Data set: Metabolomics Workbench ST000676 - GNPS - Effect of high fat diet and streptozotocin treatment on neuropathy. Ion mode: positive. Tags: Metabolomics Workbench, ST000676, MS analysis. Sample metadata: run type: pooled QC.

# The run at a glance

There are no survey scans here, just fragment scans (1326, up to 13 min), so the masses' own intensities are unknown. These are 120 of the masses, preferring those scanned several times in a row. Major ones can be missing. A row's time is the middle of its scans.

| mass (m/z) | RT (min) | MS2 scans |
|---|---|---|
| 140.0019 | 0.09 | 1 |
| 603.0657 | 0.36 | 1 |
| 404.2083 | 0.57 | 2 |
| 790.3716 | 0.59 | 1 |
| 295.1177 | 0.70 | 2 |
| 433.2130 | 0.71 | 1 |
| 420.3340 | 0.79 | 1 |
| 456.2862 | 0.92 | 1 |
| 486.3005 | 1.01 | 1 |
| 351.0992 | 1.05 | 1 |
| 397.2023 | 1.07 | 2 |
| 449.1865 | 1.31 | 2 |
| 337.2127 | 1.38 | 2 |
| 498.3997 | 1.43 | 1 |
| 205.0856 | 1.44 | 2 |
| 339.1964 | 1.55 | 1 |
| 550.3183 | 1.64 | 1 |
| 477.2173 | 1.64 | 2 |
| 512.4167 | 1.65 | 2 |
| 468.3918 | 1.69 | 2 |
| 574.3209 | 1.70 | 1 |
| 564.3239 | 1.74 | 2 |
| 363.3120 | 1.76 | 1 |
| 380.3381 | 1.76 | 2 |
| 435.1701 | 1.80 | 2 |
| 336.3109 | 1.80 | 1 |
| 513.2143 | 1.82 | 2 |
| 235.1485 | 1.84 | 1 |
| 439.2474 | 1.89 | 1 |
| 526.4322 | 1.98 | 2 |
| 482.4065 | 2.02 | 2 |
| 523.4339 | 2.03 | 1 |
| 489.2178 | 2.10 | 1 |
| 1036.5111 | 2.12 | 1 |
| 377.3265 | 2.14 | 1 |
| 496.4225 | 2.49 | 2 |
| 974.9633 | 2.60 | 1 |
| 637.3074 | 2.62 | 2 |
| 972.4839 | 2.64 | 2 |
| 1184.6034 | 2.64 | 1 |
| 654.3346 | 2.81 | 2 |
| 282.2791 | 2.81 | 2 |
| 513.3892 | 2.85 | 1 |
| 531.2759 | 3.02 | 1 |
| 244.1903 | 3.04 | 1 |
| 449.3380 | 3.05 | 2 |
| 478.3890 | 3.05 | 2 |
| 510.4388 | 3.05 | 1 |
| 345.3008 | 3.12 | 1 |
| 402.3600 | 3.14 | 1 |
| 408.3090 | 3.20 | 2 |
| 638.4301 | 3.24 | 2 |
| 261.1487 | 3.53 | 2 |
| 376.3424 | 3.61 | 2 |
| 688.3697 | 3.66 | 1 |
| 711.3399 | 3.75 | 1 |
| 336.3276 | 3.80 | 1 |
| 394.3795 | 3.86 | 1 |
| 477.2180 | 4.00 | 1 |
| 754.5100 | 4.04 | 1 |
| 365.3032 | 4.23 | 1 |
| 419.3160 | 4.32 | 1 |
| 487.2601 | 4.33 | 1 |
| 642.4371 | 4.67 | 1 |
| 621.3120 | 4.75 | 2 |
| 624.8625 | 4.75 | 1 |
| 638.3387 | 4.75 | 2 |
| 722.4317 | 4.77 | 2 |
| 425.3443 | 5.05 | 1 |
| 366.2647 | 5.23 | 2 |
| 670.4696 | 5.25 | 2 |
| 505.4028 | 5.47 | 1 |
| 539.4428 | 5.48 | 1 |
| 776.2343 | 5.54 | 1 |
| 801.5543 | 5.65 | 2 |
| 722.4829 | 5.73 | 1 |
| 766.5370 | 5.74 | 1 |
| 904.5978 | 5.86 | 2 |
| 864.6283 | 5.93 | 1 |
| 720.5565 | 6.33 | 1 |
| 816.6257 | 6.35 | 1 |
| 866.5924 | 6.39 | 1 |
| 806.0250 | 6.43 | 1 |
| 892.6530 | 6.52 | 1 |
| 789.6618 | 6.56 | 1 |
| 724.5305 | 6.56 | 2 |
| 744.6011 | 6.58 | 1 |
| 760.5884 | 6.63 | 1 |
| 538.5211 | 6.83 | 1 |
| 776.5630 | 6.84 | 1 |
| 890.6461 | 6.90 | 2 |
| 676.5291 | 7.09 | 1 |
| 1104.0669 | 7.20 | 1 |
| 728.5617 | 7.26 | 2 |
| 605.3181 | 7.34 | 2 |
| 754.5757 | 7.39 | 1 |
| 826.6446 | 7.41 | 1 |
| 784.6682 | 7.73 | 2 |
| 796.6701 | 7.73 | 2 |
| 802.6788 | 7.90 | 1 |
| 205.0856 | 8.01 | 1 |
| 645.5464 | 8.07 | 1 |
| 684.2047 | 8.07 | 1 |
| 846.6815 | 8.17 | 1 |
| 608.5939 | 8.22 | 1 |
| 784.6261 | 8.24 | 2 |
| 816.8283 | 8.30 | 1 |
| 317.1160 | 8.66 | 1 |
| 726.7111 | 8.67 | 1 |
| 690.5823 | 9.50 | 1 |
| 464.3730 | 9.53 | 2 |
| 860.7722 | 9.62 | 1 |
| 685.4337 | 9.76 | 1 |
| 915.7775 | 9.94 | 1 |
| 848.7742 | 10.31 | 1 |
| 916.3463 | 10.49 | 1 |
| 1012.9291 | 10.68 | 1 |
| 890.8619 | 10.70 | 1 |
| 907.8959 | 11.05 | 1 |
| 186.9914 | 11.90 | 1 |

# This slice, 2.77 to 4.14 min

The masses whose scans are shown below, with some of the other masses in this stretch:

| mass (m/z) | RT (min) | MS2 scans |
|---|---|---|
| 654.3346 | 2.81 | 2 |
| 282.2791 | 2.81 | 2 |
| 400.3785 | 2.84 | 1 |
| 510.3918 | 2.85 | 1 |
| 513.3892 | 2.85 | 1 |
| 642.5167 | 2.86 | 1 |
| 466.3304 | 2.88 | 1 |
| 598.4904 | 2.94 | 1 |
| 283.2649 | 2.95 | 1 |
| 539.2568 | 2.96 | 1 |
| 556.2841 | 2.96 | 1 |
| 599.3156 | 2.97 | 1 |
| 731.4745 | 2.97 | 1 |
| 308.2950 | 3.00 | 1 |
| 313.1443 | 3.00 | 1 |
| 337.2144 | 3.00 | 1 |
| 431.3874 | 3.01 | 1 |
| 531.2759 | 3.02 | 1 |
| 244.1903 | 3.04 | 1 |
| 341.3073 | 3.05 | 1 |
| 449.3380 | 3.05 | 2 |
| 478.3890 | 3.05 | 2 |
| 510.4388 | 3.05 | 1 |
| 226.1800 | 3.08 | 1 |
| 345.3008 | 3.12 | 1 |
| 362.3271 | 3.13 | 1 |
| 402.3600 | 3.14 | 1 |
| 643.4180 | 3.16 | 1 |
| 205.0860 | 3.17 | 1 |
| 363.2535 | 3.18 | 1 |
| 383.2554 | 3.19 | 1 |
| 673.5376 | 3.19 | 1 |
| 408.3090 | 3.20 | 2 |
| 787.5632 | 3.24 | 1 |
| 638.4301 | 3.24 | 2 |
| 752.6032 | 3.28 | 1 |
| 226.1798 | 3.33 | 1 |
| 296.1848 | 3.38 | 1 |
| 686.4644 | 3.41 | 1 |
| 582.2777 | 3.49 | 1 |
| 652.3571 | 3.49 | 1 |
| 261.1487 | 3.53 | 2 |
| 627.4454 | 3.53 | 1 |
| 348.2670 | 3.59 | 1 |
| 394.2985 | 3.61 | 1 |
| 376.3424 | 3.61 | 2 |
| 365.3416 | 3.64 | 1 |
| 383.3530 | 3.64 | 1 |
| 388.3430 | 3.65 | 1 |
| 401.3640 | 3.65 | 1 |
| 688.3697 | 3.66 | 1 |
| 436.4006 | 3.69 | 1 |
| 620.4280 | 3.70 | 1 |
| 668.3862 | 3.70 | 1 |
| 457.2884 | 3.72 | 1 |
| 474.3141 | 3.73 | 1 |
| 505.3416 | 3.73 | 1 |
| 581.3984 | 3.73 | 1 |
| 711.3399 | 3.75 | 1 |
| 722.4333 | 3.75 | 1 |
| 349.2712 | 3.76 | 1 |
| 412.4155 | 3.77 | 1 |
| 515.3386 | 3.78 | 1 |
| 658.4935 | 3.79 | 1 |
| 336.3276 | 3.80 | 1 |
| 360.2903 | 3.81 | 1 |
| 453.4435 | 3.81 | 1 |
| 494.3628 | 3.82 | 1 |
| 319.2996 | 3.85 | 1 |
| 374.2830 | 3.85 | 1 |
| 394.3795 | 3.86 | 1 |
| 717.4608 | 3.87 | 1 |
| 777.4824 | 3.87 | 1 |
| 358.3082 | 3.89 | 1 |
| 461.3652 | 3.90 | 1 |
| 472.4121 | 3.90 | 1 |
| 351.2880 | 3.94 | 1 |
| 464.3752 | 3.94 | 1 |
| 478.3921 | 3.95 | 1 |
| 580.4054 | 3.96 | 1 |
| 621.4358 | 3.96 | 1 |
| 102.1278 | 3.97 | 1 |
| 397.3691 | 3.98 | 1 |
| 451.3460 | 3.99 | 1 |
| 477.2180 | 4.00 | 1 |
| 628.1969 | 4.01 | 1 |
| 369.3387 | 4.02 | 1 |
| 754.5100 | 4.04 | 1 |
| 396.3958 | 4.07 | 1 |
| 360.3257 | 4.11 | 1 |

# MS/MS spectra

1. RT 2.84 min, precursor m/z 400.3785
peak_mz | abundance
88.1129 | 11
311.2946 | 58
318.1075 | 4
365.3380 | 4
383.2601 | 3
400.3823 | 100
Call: Formula candidates: C24H50NO3+, score 0.63. If right, neutral C24H49NO3, [M+H]+. Assuming C24H50NO3+: assigned product ions: 311.2946 C20H39O2+, 88.1129 C5H14N+.

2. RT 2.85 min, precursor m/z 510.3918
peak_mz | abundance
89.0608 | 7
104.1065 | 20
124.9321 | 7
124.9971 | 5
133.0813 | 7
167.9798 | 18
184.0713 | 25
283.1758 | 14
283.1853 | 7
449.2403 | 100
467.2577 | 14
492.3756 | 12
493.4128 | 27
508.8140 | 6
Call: Fragments with one fitting formula: 104.1065 C5H14NO+, 89.0608 C4H9O2+.

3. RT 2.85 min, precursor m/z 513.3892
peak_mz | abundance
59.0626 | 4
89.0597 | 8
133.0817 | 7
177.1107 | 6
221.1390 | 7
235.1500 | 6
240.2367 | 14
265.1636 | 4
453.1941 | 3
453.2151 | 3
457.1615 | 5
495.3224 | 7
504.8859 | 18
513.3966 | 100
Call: Fragments with one fitting formula: 89.0597 C4H9O2+.

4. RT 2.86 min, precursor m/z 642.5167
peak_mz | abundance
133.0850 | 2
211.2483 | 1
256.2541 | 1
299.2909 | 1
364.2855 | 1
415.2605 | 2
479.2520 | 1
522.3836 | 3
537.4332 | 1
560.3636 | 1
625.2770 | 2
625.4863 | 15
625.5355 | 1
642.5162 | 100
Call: Tentatively CCCCCCCCCCCCCCCOCCOCCOCCOCCOCCOCCOCCOCCOCCO or a related isomer (C33H68O10, [M+NH4]+). A better scan would help confirm this.
Fragment ions: m/z 133.0850 C6H13O3+; m/z 537.4332 C29H61O8+; m/z 625.4863 C33H69O10+ (loss of NH3); m/z 642.5162 C33H72NO10+ (precursor)

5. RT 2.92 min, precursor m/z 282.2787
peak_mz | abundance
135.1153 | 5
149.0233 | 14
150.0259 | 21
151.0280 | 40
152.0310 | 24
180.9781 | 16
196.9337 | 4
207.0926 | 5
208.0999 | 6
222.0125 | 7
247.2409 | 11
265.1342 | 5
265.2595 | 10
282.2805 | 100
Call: Tentative composition C18H36NO+. A better scan would help confirm this.

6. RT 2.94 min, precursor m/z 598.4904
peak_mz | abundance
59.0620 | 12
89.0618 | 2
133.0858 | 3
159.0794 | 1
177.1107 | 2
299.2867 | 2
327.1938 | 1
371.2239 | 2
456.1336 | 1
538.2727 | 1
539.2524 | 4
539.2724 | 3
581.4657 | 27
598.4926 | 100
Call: Likely formula C31H64O9 ([M+NH4]+, ion C31H68NO9+). A better scan would help confirm this.
Fragment ions: m/z 159.0794 C11H11O+; m/z 581.4657 C31H65O9+ (loss of NH3); m/z 598.4926 C31H68NO9+ (precursor)
Possible structures for C31H64O9 [M+NH4]+ (probability): CCCCCCCCCCCCCCCOCCOCCOCCOCCOCCOCCOCCOCCO: 0.37; CC(C)CCCC(C)CCCC(C)CCOCCOCCOCCOCCOCCOCCOCCOCCO: 0.03; not listed: 0.60

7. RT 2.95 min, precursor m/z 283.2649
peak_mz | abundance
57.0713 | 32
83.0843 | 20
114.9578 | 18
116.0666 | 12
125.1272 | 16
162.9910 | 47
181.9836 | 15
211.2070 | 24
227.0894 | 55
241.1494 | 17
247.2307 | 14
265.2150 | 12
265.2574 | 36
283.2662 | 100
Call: No confident match or formula.

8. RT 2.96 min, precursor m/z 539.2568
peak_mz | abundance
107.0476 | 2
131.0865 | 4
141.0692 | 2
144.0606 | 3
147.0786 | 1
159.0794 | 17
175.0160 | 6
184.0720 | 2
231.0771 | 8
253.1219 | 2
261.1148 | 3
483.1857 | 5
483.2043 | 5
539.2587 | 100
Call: Fragments with one fitting formula: 141.0692 C11H9+, 131.0865 C10H11+.

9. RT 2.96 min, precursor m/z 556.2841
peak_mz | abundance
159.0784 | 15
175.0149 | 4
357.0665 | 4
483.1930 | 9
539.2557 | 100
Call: Mass differences fit NH3 to 539.2557. Formula candidates: C30H39FN3O6+, score 0.15; C30H42N3O5S+, score 0.11.

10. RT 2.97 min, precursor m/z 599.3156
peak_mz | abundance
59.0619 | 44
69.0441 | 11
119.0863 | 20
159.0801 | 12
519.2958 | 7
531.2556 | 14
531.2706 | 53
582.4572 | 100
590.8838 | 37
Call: Fragments with one fitting formula: 119.0863 C9H11+, 69.0441 C3H5N2+.

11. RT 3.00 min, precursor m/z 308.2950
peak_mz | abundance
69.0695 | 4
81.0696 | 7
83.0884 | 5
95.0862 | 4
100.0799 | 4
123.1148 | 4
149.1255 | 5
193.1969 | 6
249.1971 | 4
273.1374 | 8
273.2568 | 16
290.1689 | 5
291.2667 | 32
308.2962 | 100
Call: The ion is C20H38NO+.

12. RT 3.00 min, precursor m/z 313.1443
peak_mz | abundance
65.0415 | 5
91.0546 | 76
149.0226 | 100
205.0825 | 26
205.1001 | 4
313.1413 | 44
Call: [M+H]+ of C19H20O4; probably Benzyl butyl phthalate, CCCCOC(=O)c1ccccc1C(=O)OCc1ccccc1 or a near isomer. A better scan would help confirm this.
Fragment ions: m/z 91.0546 C7H7+; m/z 149.0226 C8H5O3+; m/z 205.1001 C16H13+; m/z 313.1413 C19H21O4+ (precursor)

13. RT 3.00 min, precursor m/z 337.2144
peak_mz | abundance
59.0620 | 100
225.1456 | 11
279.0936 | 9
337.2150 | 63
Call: Tentative composition C18H34KO3+. This ion alone may not settle the call. Much of the strong signal is not assigned to this ion.

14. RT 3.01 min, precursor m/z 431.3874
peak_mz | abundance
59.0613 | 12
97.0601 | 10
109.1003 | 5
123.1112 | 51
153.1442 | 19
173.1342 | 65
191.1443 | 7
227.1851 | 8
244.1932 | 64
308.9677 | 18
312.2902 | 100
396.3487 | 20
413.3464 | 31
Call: Mass differences fit H2O + NH3 to 396.3487. Fragments with one fitting formula: 59.0613 C2H7N2+.

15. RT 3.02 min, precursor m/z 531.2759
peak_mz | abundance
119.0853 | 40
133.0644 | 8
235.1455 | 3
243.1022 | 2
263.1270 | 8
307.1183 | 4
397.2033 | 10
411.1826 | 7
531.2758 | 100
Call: Tentative composition C33H39O6+. This ion alone may not settle the call.
Fragment ions: m/z 119.0853 C9H11+; m/z 133.0644 C9H9O+; m/z 243.1022 C15H15O3+; m/z 263.1270 C15H19O4+; m/z 307.1183 C16H19O6+; m/z 397.2033 C24H29O5+; m/z 411.1826 C24H27O6+; m/z 531.2758 C33H39O6+ (precursor)

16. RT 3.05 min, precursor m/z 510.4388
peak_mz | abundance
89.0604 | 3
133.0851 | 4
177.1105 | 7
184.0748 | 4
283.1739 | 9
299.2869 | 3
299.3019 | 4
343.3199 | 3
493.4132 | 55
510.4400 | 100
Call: Likely formula C27H56O7 ([M+NH4]+, ion C27H60NO7+).
Fragment ions: m/z 283.1739 C12H27O7+; m/z 493.4132 C27H57O7+ (loss of NH3); m/z 510.4400 C27H60NO7+ (precursor)
Possible structures for C27H56O7 [M+NH4]+ (probability): CCCCCCCCCCCCCCCOCCOCCOCCOCCOCCOCCO: 0.51; not listed: 0.49

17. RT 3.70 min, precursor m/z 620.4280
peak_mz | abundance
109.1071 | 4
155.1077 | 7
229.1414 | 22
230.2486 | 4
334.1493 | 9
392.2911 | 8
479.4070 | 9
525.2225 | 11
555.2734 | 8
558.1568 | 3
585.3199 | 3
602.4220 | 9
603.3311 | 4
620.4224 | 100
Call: Level 3: PE 27:1 | C32H62NO8P | [M+H]+.
Fragment ions: m/z 155.1077 C9H15O2+; m/z 230.2486 C14H32NO+; m/z 392.2911 C20H43NO4P+; m/z 479.4070 C30H55O4+; m/z 602.4220 C32H61NO7P+ (loss of H2O); m/z 620.4224 C32H63NO8P+ (precursor)

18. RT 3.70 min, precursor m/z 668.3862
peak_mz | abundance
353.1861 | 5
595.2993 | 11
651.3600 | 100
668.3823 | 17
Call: Mass differences fit NH3 to 651.3600.

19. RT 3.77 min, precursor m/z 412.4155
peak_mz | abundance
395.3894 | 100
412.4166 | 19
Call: Likely formula C26H50O2 ([M+NH4]+, ion C26H54NO2+).
Fragment ions: m/z 395.3894 C26H51O2+ (loss of NH3); m/z 412.4166 C26H54NO2+ (precursor)

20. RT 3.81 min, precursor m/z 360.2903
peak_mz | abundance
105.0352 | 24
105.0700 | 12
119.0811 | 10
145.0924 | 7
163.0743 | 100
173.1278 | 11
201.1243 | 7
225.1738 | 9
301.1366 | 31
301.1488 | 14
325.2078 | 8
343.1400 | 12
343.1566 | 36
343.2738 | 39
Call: Tentative composition C23H38NO2+.

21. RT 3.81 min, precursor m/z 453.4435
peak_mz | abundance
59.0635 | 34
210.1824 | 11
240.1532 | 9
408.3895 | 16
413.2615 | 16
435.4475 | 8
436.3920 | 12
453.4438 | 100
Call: The ion is C28H57N2O2+. This ion alone may not settle the call.

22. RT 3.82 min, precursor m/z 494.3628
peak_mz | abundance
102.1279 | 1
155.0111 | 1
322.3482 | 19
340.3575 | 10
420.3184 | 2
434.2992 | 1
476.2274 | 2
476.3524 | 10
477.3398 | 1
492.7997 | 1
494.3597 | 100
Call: Probably LPE O-20:1, C25H52NO6P, as [M+H]+.
Fragment ions: m/z 102.1279 C6H16N+; m/z 155.0111 C3H8O5P+; m/z 322.3482 C22H44N+; m/z 340.3575 C22H46NO+; m/z 476.3524 C25H51NO5P+ (loss of H2O); m/z 494.3597 C25H53NO6P+ (precursor)

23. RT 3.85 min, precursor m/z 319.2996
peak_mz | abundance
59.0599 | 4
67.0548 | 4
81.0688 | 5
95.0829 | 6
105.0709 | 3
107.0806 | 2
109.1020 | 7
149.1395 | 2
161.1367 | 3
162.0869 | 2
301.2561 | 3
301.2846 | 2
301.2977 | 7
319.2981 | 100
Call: Tentative composition C22H39O+. This ion alone may not settle the call.

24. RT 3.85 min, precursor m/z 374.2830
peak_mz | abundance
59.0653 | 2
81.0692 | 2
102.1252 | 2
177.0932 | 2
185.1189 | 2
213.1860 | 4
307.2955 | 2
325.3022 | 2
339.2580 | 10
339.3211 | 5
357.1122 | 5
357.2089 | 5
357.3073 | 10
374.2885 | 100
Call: Not annotated.

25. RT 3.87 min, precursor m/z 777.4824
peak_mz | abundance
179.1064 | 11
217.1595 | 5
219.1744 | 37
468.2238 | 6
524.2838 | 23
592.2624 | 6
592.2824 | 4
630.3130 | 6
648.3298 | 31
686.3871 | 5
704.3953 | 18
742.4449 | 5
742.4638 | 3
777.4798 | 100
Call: Mass differences fit H2O + NH3 to 742.4449.

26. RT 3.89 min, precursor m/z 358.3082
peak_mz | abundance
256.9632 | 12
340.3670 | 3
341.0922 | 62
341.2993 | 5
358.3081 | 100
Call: Tentative composition C22H41NNaO+. This ion alone may not settle the call.

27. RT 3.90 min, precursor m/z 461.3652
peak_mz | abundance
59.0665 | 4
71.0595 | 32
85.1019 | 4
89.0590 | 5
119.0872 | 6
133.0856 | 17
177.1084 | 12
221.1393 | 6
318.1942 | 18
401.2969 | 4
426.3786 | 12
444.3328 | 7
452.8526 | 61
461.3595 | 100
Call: Fragments with one fitting formula: 89.0590 C4H9O2+, 85.1019 C6H13+, 71.0595 C3H7N2+.

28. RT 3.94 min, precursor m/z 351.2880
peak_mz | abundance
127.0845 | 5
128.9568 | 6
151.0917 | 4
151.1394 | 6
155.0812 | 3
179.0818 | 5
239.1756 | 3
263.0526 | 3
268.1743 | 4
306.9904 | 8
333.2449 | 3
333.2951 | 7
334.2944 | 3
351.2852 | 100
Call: Tentative composition C20H40NaO3+. This ion alone may not settle the call.

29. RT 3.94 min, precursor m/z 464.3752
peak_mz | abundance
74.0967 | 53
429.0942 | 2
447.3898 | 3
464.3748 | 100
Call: Tentative composition C28H50NO4+. Likely class: Steroids and steroid derivatives.
Fragment ions: m/z 74.0967 C4H12N+; m/z 464.3748 C28H50NO4+ (precursor)

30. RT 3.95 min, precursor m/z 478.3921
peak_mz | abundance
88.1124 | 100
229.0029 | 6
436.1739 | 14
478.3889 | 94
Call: Tentative composition C29H52NO4+. A better scan would help confirm this.
Fragment ions: m/z 88.1124 C5H14N+; m/z 478.3889 C29H52NO4+ (precursor)

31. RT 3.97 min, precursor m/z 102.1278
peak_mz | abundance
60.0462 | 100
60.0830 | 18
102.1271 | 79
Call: Tentative composition C6H16N+.

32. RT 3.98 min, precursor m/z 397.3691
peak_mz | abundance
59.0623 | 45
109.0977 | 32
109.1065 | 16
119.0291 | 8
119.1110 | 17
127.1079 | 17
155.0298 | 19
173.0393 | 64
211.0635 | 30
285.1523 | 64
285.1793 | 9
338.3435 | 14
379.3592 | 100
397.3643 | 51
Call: Tentative composition C25H49O3+.

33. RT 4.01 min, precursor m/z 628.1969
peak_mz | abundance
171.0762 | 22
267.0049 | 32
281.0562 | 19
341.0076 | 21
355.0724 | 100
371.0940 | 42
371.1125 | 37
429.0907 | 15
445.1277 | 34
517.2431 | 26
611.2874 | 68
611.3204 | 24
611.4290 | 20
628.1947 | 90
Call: Likely siloxane background ion. A better scan would help confirm this.

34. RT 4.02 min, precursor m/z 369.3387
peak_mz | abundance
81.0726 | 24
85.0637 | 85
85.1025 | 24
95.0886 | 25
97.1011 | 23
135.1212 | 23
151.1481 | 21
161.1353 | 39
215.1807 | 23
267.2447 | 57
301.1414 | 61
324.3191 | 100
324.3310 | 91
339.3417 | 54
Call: Fragments with one fitting formula: 151.1481 C11H19+, 97.1011 C7H13+.

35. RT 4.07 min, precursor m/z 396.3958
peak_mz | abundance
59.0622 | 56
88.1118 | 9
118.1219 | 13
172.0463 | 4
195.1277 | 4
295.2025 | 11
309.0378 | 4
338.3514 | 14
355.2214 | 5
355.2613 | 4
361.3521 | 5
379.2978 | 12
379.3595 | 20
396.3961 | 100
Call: Fragments with one fitting formula: 118.1219 C6H16NO+, 88.1118 C5H14N+.

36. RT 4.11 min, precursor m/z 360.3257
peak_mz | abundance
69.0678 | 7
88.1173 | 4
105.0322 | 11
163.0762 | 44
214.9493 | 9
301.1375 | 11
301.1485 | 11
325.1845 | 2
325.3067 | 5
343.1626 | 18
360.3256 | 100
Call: The ion is C22H43NNaO+. This ion alone may not settle the call.

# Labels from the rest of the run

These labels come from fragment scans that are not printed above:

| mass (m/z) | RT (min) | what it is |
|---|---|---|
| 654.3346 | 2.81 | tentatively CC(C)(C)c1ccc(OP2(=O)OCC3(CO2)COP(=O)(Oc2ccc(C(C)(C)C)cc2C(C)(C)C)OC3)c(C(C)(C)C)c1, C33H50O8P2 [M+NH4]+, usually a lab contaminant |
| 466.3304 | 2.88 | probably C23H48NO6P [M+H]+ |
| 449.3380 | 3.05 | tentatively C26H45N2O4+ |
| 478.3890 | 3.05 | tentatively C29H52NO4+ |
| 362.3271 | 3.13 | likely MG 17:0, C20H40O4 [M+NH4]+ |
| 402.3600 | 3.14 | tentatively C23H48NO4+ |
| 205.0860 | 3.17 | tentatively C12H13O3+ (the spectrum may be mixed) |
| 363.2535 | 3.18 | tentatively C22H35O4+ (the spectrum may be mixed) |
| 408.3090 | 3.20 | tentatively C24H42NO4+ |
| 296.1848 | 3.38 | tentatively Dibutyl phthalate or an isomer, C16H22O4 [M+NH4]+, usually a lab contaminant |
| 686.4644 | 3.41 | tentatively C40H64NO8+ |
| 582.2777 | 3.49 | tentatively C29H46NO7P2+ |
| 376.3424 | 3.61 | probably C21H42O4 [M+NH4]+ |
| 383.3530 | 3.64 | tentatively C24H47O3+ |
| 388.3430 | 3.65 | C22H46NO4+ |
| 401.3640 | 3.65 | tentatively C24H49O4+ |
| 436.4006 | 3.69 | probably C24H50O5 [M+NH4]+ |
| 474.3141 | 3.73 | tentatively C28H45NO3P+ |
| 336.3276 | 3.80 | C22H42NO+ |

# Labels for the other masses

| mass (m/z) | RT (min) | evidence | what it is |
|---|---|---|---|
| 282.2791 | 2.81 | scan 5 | tentatively C18H36NO+ |
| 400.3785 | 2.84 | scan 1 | unknown |
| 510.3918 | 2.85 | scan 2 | unknown |
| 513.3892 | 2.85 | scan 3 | unknown |
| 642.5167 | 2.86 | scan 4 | tentatively CCCCCCCCCCCCCCCOCCOCCOCCOCCOCCOCCOCCOCCOCCO or an isomer, C33H68O10 [M+NH4]+, usually a lab contaminant |
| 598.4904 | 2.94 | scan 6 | probably C31H64O9 [M+NH4]+ |
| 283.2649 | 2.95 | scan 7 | unknown |
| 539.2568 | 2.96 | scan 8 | unknown |
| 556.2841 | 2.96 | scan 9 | unknown |
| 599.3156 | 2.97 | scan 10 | unknown |
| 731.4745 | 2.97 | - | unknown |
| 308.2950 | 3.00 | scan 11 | probably C20H38NO+ |
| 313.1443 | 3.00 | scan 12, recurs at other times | likely Benzyl butyl phthalate or an isomer, C19H20O4 [M+H]+, usually a lab contaminant (perhaps background, or a peak's tail) |
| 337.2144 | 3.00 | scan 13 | tentatively C18H34KO3+ (the spectrum may be mixed) |
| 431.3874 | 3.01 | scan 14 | unknown |
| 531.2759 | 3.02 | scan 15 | tentatively C33H39O6+ |
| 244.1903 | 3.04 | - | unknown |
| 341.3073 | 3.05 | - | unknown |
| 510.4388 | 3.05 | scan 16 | probably C27H56O7 [M+NH4]+ |
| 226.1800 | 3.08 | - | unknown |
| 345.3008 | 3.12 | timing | probably [M+H]+ of the molecule that gives 362.3271 (likely MG 17:0) |
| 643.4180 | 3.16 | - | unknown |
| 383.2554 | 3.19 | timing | probably [M+K]+ of the molecule that gives 362.3271 (likely MG 17:0) |
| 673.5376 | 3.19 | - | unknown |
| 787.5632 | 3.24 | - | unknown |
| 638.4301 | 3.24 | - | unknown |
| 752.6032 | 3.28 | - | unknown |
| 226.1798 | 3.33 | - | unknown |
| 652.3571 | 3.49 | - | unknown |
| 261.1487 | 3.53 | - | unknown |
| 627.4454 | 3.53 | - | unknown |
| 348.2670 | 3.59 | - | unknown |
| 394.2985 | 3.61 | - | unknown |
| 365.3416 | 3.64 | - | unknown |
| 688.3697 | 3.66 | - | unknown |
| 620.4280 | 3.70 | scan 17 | PE 27:1, C32H62NO8P [M+H]+ |
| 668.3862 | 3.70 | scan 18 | unknown |
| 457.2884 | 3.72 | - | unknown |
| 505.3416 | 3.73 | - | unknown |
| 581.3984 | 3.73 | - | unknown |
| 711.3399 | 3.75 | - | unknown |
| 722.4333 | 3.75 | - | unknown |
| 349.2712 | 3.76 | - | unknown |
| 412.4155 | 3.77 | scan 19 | probably C26H50O2 [M+NH4]+ |
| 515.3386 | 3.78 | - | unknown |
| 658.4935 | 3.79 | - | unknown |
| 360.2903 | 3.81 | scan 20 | tentatively C23H38NO2+ |
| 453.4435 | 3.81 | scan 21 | probably C28H57N2O2+ |
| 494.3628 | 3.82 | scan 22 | likely LPE O-20:1, C25H52NO6P [M+H]+ |
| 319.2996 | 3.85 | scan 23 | tentatively C22H39O+ |
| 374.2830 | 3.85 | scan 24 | unknown |
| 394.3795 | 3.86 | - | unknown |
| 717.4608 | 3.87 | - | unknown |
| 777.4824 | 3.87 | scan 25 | unknown |
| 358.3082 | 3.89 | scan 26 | tentatively C22H41NNaO+ |
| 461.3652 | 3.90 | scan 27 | unknown |
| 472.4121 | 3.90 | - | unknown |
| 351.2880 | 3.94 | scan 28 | tentatively C20H40NaO3+ |
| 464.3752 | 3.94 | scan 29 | tentatively C28H50NO4+ |
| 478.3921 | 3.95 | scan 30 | tentatively C29H52NO4+ |
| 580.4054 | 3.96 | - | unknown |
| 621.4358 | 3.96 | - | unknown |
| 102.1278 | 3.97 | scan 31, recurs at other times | tentatively C6H16N+ (perhaps background, or a peak's tail) |
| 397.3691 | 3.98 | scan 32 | tentatively C25H49O3+ |
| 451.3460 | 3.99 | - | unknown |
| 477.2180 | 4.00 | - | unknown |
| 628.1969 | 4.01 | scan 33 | probably a siloxane background ion |
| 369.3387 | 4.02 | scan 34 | unknown |
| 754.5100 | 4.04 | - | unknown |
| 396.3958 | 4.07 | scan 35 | unknown |
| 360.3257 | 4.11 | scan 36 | probably C22H43NNaO+ |

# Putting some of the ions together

- At 3.13 min, 3 masses probably come from one molecule, likely MG 17:0 (C20H40O4): 362.3271 [M+NH4]+, 345.3008 [M+H]+ and 383.2554 [M+K]+.